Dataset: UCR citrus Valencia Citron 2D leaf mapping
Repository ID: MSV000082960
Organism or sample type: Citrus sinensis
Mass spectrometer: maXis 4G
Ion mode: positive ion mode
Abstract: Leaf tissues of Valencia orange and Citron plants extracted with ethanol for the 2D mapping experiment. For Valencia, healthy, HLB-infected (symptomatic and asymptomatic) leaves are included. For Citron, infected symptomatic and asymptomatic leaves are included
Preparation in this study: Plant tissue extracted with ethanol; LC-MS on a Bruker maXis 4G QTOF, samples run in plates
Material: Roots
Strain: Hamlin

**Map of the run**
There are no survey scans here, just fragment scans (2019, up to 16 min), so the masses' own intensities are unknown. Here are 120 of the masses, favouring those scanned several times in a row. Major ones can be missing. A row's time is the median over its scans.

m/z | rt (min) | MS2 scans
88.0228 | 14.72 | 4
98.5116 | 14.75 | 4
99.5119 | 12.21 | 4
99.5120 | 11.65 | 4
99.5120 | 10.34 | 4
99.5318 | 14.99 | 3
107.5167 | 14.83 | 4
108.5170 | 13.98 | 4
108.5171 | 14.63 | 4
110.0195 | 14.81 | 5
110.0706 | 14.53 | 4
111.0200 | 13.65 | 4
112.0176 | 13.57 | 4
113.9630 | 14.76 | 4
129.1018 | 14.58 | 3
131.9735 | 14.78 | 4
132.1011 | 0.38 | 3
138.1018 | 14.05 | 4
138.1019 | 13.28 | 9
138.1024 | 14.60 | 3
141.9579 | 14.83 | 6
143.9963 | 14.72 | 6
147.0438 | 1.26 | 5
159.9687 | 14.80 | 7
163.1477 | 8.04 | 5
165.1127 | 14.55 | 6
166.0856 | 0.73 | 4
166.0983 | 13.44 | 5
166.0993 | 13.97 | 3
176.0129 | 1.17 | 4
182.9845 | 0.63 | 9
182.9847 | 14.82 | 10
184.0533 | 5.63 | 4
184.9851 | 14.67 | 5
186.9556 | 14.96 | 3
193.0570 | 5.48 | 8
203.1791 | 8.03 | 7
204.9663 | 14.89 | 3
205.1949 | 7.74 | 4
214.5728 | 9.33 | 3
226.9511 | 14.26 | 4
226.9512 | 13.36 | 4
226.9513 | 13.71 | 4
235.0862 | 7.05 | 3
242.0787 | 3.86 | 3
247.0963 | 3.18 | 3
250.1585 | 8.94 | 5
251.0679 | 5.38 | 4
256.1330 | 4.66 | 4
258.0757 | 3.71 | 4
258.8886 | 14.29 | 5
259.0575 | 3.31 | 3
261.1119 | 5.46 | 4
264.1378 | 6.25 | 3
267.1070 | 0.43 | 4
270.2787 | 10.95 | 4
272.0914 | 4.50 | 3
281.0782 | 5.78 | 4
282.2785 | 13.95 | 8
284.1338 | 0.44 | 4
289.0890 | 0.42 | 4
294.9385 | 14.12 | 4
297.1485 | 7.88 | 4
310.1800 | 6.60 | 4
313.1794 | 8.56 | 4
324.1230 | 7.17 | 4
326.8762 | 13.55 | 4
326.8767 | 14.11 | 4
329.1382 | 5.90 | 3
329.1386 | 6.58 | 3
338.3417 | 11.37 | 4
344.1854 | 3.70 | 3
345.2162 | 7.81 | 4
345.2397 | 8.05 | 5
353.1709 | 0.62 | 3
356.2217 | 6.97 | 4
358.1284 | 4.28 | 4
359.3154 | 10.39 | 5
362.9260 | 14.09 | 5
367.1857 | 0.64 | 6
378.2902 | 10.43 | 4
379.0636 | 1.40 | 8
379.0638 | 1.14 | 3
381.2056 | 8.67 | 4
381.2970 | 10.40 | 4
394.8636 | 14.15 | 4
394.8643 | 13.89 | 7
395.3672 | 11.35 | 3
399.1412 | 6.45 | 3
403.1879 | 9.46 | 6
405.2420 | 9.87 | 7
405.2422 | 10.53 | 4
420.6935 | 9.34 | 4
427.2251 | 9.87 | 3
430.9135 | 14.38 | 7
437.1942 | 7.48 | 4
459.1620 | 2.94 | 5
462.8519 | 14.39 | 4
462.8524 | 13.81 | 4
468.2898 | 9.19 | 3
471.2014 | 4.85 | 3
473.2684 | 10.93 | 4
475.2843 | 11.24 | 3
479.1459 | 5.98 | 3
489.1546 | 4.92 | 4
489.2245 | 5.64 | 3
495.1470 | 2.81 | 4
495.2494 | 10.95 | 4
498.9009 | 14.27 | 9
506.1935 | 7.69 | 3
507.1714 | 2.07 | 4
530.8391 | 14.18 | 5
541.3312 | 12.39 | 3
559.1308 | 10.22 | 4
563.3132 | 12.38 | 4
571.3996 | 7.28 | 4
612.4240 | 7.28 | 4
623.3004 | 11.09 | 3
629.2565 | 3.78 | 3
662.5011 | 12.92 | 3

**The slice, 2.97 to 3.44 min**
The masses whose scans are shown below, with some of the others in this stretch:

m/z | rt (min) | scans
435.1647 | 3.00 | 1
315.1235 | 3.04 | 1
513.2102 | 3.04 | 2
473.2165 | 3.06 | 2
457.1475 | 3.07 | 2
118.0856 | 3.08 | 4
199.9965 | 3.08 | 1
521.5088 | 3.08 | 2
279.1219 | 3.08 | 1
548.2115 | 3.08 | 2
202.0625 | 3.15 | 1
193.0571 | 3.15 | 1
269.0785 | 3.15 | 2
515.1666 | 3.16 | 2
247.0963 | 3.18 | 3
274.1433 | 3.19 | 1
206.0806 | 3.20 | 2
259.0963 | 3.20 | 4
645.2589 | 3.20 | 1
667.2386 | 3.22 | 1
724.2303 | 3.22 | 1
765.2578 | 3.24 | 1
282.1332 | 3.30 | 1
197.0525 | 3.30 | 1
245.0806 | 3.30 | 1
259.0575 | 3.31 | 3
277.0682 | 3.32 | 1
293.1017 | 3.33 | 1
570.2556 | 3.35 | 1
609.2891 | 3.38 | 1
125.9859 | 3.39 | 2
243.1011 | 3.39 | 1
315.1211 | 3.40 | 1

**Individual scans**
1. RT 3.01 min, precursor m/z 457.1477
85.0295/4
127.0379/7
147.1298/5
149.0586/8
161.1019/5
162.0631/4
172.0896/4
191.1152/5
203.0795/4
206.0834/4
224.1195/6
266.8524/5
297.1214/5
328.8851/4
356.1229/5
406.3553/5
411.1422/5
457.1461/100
Tentative composition C22H26NaO9+. Another ion of the same compound would help confirm this.

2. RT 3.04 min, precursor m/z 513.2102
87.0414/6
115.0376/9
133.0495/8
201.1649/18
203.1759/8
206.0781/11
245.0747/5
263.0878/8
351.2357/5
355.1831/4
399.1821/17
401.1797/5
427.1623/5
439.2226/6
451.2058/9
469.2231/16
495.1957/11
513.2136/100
Tentative composition C26H34NaO9+. This scan alone may not settle the call. Confidence 0.82.
Peak formulas, by exact mass:
133.0495 C5H9O4+
201.1649 C15H21+
263.0878 C12H16NaO5+
399.1821 C23H27O6+
451.2058 C25H32NaO6+ (CH2O3 lost)
469.2231 C25H34NaO7+ (CO2 lost)
495.1957 C26H32NaO8+ (H2O lost)
513.2136 C26H34NaO9+ (precursor)

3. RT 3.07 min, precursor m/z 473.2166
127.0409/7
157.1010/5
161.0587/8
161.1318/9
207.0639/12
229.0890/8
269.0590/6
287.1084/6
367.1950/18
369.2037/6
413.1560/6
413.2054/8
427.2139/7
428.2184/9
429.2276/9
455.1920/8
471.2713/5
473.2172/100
Tentative composition C26H33O8+. This scan alone may not settle the call.

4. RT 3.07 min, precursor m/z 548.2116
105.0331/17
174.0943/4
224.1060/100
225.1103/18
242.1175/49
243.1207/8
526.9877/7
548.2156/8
Tentative composition C27H34NO11+. This scan alone may not settle the call. Confidence 0.81.
Peak formulas, by exact mass:
105.0331 C7H5O+
224.1060 C15H14NO+
242.1175 C15H16NO2+
548.2156 C27H34NO11+ (precursor)

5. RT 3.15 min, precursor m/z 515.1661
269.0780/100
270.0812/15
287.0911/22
The ion is C28H28NaO8+. Confidence 0.90.
Peak formulas, by exact mass:
269.0780 C14H14NaO4+

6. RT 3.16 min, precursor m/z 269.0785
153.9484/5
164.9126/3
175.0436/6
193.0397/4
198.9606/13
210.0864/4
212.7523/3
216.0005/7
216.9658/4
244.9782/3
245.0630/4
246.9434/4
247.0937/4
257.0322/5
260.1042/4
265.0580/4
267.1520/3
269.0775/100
The ion is C14H14NaO4+. Another ion of the same compound would help confirm this.

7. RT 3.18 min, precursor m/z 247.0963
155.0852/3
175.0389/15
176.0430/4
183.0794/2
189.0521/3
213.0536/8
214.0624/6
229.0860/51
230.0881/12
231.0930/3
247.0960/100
[M+H]+ of C14H14O4; best candidate, uncertain: Marmesin, CC(C)(O)C1Cc2cc3ccc(=O)oc3cc2O1. Confidence 0.64. Likely class: Coumarins and derivatives.
Ranked candidates for C14H14O4 [M+H]+:
Marmesin, CC(C)(O)C1Cc2cc3ccc(=O)oc3cc2O1, p=0.64
Aegelinol, CC1(C)Oc2cc3oc(=O)ccc3cc2CC1O, p=0.09
CC(C)(O)C1COc2cc3oc(=O)ccc3cc21, p=0.03
not listed, p=0.24
Peak formulas, by exact mass:
155.0852 C12H11+ (C2H4O4 lost)
175.0389 C10H7O3+ (C4H8O lost)
183.0794 C13H11O+ (CH2O2 + H2O lost)
213.0536 C13H9O3+
229.0860 C14H13O3+ (H2O lost)
247.0960 C14H15O4+ (precursor)

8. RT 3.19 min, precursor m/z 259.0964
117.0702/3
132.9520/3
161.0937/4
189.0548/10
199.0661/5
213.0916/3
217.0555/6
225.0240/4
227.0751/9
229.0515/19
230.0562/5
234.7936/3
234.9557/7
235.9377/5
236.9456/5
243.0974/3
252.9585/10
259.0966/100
The ion is C15H15O4+.

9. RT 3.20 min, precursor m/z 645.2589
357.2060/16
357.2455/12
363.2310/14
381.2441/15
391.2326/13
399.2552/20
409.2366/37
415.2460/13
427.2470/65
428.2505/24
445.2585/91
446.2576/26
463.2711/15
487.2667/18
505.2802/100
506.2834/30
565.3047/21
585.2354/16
Likely formula C30H44O13S ([M+H]+, ion C30H45O13S+). Confidence 0.80.
Peak formulas, by exact mass:
357.2455 C20H37O3S+
363.2310 C25H31O2+
487.2667 C28H39O7+
565.3047 C30H45O10+ (SO3 lost)
585.2354 C28H41O11S+ (C2H4O2 lost)

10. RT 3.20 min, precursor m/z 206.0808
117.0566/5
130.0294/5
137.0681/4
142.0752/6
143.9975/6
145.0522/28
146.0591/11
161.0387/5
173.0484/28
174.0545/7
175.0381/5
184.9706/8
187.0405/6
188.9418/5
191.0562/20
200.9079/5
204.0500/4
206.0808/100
Likely formula C11H11NO3 ([M+H]+, ion C11H12NO3+). Confidence 0.72.
Peak formulas, by exact mass:
146.0591 C9H8NO+ (C2H4O2 lost)
175.0381 C10H7O3+ (CH5N lost)
206.0808 C11H12NO3+ (precursor)

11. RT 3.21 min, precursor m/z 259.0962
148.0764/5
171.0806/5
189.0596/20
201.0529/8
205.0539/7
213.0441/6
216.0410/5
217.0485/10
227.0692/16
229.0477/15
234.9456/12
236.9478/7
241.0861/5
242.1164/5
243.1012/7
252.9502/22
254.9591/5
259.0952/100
Tentative composition C15H15O4+.

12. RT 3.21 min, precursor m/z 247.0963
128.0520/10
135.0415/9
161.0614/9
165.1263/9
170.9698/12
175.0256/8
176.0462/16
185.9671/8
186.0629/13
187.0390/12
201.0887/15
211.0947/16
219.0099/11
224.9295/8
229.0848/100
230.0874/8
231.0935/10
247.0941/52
Likely formula C14H14O4 ([M+H]+, ion C14H15O4+). Confidence 0.82.
Peak formulas, by exact mass:
187.0390 C11H7O3+ (C3H8O lost)
229.0848 C14H13O3+ (H2O lost)
247.0941 C14H15O4+ (precursor)

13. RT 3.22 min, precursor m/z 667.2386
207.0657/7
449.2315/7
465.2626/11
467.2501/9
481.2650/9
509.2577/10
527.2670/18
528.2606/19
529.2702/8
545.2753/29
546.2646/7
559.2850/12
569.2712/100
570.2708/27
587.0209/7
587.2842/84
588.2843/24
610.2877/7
Elutes with scan 9, and the two masses fit one molecule, C30H44O13S, as [M+H]+ there and [M+Na]+ here. So this ion is probably C30H44NaO13S+.
Peak formulas, by exact mass:
207.0657 C11H11O4+
545.2753 C28H42NaO9+
559.2850 C29H44NaO9+
569.2712 C30H42NaO9+ (H2O4S lost)
587.2842 C30H44NaO10+ (SO3 lost)

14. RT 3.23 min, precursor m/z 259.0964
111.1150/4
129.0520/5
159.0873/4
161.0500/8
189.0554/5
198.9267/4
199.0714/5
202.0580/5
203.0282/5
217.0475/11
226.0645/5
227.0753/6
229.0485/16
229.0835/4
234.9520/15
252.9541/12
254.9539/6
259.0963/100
Likely formula C15H14O4 ([M+H]+, ion C15H15O4+).

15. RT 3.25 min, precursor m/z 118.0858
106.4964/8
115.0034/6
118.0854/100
Tentative composition C5H12NO2+. This scan alone may not settle the call.

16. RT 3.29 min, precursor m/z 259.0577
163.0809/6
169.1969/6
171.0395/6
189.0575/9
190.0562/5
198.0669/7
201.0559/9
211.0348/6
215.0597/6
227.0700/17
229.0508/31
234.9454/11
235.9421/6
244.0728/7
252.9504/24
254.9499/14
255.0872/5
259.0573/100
The ion is C12H12NaO5+. Another ion of the same compound would help confirm this.

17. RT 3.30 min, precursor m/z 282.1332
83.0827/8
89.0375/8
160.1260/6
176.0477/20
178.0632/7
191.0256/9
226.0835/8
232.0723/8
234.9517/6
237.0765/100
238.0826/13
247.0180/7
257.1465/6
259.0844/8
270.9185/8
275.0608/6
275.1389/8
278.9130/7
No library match. Ranked ion formulas (unconfirmed): C14H20NO5+ 0.39. Precursor loses C2H7N to 237.0765.

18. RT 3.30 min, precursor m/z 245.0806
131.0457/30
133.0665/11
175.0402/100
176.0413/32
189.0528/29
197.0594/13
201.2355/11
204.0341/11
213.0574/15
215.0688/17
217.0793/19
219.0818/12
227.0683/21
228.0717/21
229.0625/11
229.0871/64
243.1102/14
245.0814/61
The ion is C14H13O4+.

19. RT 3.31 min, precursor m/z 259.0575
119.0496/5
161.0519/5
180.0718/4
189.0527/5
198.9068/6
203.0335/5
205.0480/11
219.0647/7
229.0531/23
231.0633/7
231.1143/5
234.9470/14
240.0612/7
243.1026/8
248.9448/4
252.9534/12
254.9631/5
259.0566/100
The ion is C12H12NaO5+. Another ion of the same compound would help confirm this.

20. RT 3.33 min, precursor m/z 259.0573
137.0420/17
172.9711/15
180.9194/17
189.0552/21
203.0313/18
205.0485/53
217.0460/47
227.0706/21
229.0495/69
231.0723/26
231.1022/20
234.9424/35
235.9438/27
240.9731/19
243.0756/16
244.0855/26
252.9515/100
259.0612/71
The ion is C12H12NaO5+. Another ion of the same compound would help confirm this.

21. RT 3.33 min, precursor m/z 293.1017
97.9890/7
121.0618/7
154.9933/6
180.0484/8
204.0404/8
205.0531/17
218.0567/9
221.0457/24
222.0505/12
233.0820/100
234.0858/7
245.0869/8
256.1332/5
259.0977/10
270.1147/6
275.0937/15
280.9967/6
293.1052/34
Tentative composition C15H17O6+. Confidence 0.84.
Peak formulas, by exact mass:
221.0457 C11H9O5+ (C4H8O lost)
233.0820 C13H13O4+ (C2H4O2 lost)

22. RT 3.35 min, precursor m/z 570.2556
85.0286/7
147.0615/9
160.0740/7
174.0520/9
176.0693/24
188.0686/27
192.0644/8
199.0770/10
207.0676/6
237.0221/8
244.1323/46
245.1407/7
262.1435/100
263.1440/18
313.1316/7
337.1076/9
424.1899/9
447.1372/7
Likely formula C27H39NO12 ([M+H]+, ion C27H40NO12+). Confidence 0.90.
Peak formulas, by exact mass:
85.0286 C4H5O2+
176.0693 C10H10NO2+
192.0644 C10H10NO3+
237.0221 C7H9O9+
244.1323 C15H18NO2+
262.1435 C15H20NO3+

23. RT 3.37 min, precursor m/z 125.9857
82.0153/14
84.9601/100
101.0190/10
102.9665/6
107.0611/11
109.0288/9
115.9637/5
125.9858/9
Probably not a sample metabolite as such: calcium adduct ion, CaC3H4NO2+. This scan alone may not settle the call. Confidence 0.86.

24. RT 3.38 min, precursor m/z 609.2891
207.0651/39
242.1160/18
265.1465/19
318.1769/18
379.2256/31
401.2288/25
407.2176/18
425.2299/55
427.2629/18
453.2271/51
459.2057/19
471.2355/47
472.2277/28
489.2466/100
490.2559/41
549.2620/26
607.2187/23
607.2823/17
Tentative composition C31H45O12+. This scan alone may not settle the call. Confidence 0.80.
Peak formulas, by exact mass:
207.0651 C11H11O4+
379.2256 C25H31O3+
401.2288 C24H33O5+
425.2299 C26H33O5+
427.2629 C30H35O2+
471.2355 C27H35O7+
489.2466 C27H37O8+

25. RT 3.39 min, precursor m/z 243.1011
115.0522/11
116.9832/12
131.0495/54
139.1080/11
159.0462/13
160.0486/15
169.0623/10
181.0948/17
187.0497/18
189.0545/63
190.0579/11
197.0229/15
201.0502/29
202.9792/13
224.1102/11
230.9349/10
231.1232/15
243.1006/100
Tentative composition C15H15O3+.

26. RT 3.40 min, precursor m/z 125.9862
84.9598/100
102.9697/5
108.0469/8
Probably not a sample metabolite as such: calcium adduct ion, CaC3H4NO2+. Confidence 0.65.

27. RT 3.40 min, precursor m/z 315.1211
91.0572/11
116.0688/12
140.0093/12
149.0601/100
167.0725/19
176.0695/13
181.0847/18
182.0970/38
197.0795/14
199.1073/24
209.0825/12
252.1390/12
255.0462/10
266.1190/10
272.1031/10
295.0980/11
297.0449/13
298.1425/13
Tentative composition C18H19O5+. This scan alone may not settle the call.

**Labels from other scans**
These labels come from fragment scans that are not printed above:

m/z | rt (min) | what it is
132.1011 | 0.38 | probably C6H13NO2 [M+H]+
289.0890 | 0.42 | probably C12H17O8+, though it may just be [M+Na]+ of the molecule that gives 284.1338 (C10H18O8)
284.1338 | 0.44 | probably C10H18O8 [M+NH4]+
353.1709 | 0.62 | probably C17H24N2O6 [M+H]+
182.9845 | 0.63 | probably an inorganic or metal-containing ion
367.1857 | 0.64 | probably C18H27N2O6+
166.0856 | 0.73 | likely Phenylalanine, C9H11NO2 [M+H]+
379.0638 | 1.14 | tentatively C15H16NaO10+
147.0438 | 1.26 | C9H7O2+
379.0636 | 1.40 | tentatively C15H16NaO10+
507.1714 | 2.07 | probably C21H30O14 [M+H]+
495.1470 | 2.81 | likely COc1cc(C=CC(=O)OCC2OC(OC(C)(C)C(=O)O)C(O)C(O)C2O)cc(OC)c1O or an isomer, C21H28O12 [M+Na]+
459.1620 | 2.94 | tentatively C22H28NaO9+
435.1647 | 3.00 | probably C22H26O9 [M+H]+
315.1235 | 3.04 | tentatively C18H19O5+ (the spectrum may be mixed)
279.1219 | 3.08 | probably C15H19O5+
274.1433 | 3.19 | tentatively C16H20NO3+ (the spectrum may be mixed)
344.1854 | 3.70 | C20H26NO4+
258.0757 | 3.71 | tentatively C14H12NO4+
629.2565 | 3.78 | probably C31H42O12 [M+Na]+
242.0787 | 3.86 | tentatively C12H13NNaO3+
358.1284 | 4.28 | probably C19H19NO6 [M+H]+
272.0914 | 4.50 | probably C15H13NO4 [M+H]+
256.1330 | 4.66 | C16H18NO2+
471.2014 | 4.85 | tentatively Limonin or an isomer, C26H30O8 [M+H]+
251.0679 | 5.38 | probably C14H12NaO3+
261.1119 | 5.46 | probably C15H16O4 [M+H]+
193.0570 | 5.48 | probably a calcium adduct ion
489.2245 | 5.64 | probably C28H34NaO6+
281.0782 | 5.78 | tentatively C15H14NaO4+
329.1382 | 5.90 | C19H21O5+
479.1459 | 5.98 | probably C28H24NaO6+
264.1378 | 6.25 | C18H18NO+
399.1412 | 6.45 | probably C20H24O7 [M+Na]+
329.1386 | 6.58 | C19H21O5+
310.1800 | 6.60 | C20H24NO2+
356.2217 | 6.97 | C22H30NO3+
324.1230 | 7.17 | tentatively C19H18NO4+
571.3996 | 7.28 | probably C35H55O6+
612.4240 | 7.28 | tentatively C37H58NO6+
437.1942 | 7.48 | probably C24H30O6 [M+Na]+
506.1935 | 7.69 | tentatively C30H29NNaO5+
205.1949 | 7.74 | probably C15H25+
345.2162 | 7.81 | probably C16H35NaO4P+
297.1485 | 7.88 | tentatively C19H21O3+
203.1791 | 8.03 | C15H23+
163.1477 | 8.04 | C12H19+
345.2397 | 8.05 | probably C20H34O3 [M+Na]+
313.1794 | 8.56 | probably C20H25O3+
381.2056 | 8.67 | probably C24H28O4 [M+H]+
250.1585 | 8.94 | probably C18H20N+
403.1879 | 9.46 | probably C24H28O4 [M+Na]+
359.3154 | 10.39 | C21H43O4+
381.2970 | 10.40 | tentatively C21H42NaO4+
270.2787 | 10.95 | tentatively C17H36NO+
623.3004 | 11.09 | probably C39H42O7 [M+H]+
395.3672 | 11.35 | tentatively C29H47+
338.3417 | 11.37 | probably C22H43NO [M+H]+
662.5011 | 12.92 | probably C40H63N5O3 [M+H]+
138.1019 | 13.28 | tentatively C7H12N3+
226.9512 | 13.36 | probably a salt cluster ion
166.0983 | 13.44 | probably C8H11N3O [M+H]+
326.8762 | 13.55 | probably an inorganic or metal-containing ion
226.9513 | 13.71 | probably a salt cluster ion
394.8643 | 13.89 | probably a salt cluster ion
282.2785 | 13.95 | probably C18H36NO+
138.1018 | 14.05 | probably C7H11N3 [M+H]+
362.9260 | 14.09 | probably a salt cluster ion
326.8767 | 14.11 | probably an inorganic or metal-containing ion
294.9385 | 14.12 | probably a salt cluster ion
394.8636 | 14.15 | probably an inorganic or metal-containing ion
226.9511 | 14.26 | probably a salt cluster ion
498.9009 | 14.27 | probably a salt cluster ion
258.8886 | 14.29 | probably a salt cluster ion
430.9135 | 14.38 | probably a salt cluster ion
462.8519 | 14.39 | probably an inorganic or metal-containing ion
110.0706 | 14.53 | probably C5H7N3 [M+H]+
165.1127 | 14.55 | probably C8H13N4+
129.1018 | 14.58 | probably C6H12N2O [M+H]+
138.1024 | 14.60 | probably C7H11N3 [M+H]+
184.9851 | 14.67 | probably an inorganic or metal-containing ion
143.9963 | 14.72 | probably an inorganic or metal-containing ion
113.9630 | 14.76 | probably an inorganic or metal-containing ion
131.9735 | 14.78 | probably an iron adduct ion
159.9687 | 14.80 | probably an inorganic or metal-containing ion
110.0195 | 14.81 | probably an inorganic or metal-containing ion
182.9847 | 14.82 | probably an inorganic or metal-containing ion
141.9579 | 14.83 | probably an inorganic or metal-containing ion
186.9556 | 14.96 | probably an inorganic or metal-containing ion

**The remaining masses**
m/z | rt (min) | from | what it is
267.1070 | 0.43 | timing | probably [M+H]+ of the molecule that gives 284.1338 (C10H18O8)
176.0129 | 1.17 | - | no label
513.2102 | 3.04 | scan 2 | tentatively C26H34NaO9+
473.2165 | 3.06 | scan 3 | tentatively C26H33O8+
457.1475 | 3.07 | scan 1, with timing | probably [M+Na]+ of the molecule that gives 435.1647 (C22H26O9)
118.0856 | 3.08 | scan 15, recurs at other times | tentatively C5H12NO2+ (perhaps background, or a peak's tail)
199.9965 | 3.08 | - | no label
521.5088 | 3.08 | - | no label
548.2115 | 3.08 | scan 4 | tentatively C27H34NO11+
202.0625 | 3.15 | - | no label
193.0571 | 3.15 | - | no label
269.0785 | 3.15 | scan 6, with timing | probably [M+Na]+ of the molecule that gives 247.0963 (tentatively Marmesin)
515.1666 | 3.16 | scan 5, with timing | probably [2M+Na]+ of the molecule that gives 247.0963 (tentatively Marmesin)
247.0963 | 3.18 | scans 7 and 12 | tentatively Marmesin, C14H14O4 [M+H]+
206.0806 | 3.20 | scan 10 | probably C11H11NO3 [M+H]+
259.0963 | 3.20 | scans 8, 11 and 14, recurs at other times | probably C15H14O4 [M+H]+ (perhaps background, or a peak's tail)
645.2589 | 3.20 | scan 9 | probably C30H44O13S [M+H]+
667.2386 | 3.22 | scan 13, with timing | probably [M+Na]+ of the molecule that gives 645.2589 (C30H44O13S)
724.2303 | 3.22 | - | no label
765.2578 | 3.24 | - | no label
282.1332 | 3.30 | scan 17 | no label
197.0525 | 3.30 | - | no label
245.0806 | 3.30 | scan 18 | probably C14H13O4+
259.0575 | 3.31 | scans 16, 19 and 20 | probably C12H12NaO5+
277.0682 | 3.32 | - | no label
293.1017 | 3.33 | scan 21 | tentatively C15H17O6+
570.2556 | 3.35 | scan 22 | probably C27H39NO12 [M+H]+
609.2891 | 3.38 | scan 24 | tentatively C31H45O12+
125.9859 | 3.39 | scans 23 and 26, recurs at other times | probably a calcium adduct ion (perhaps background, or a peak's tail)
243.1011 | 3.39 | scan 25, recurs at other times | tentatively C15H15O3+ (perhaps background, or a peak's tail)
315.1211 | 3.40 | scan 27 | tentatively C18H19O5+
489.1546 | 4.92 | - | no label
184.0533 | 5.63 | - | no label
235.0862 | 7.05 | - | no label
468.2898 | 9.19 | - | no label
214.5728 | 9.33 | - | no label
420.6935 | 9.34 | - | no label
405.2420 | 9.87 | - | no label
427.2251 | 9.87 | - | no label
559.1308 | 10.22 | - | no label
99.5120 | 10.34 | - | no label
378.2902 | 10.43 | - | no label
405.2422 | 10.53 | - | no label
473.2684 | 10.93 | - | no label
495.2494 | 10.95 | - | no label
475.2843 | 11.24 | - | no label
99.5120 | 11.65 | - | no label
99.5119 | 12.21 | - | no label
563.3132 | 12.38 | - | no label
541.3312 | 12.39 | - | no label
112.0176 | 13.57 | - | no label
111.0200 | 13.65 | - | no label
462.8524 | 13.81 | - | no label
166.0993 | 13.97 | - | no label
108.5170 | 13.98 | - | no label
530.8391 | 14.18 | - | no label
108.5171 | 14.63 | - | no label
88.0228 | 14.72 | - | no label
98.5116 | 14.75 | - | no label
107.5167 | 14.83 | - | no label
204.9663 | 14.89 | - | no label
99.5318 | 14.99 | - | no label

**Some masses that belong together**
- At 0.44 min, 2 masses probably come from one molecule, C10H18O8: 284.1338 [M+NH4]+ and 267.1070 [M+H]+.
- At 3.00 min, 2 masses probably come from one molecule, C22H26O9: 435.1647 [M+H]+ and 457.1475 [M+Na]+.
- At 3.18 min, 3 masses probably come from one molecule, tentatively Marmesin (C14H14O4): 247.0963 [M+H]+, 269.0785 [M+Na]+ and 515.1666 [2M+Na]+.
- At 3.20 min, 2 masses probably come from one molecule, C30H44O13S: 645.2589 [M+H]+ and 667.2386 [M+Na]+.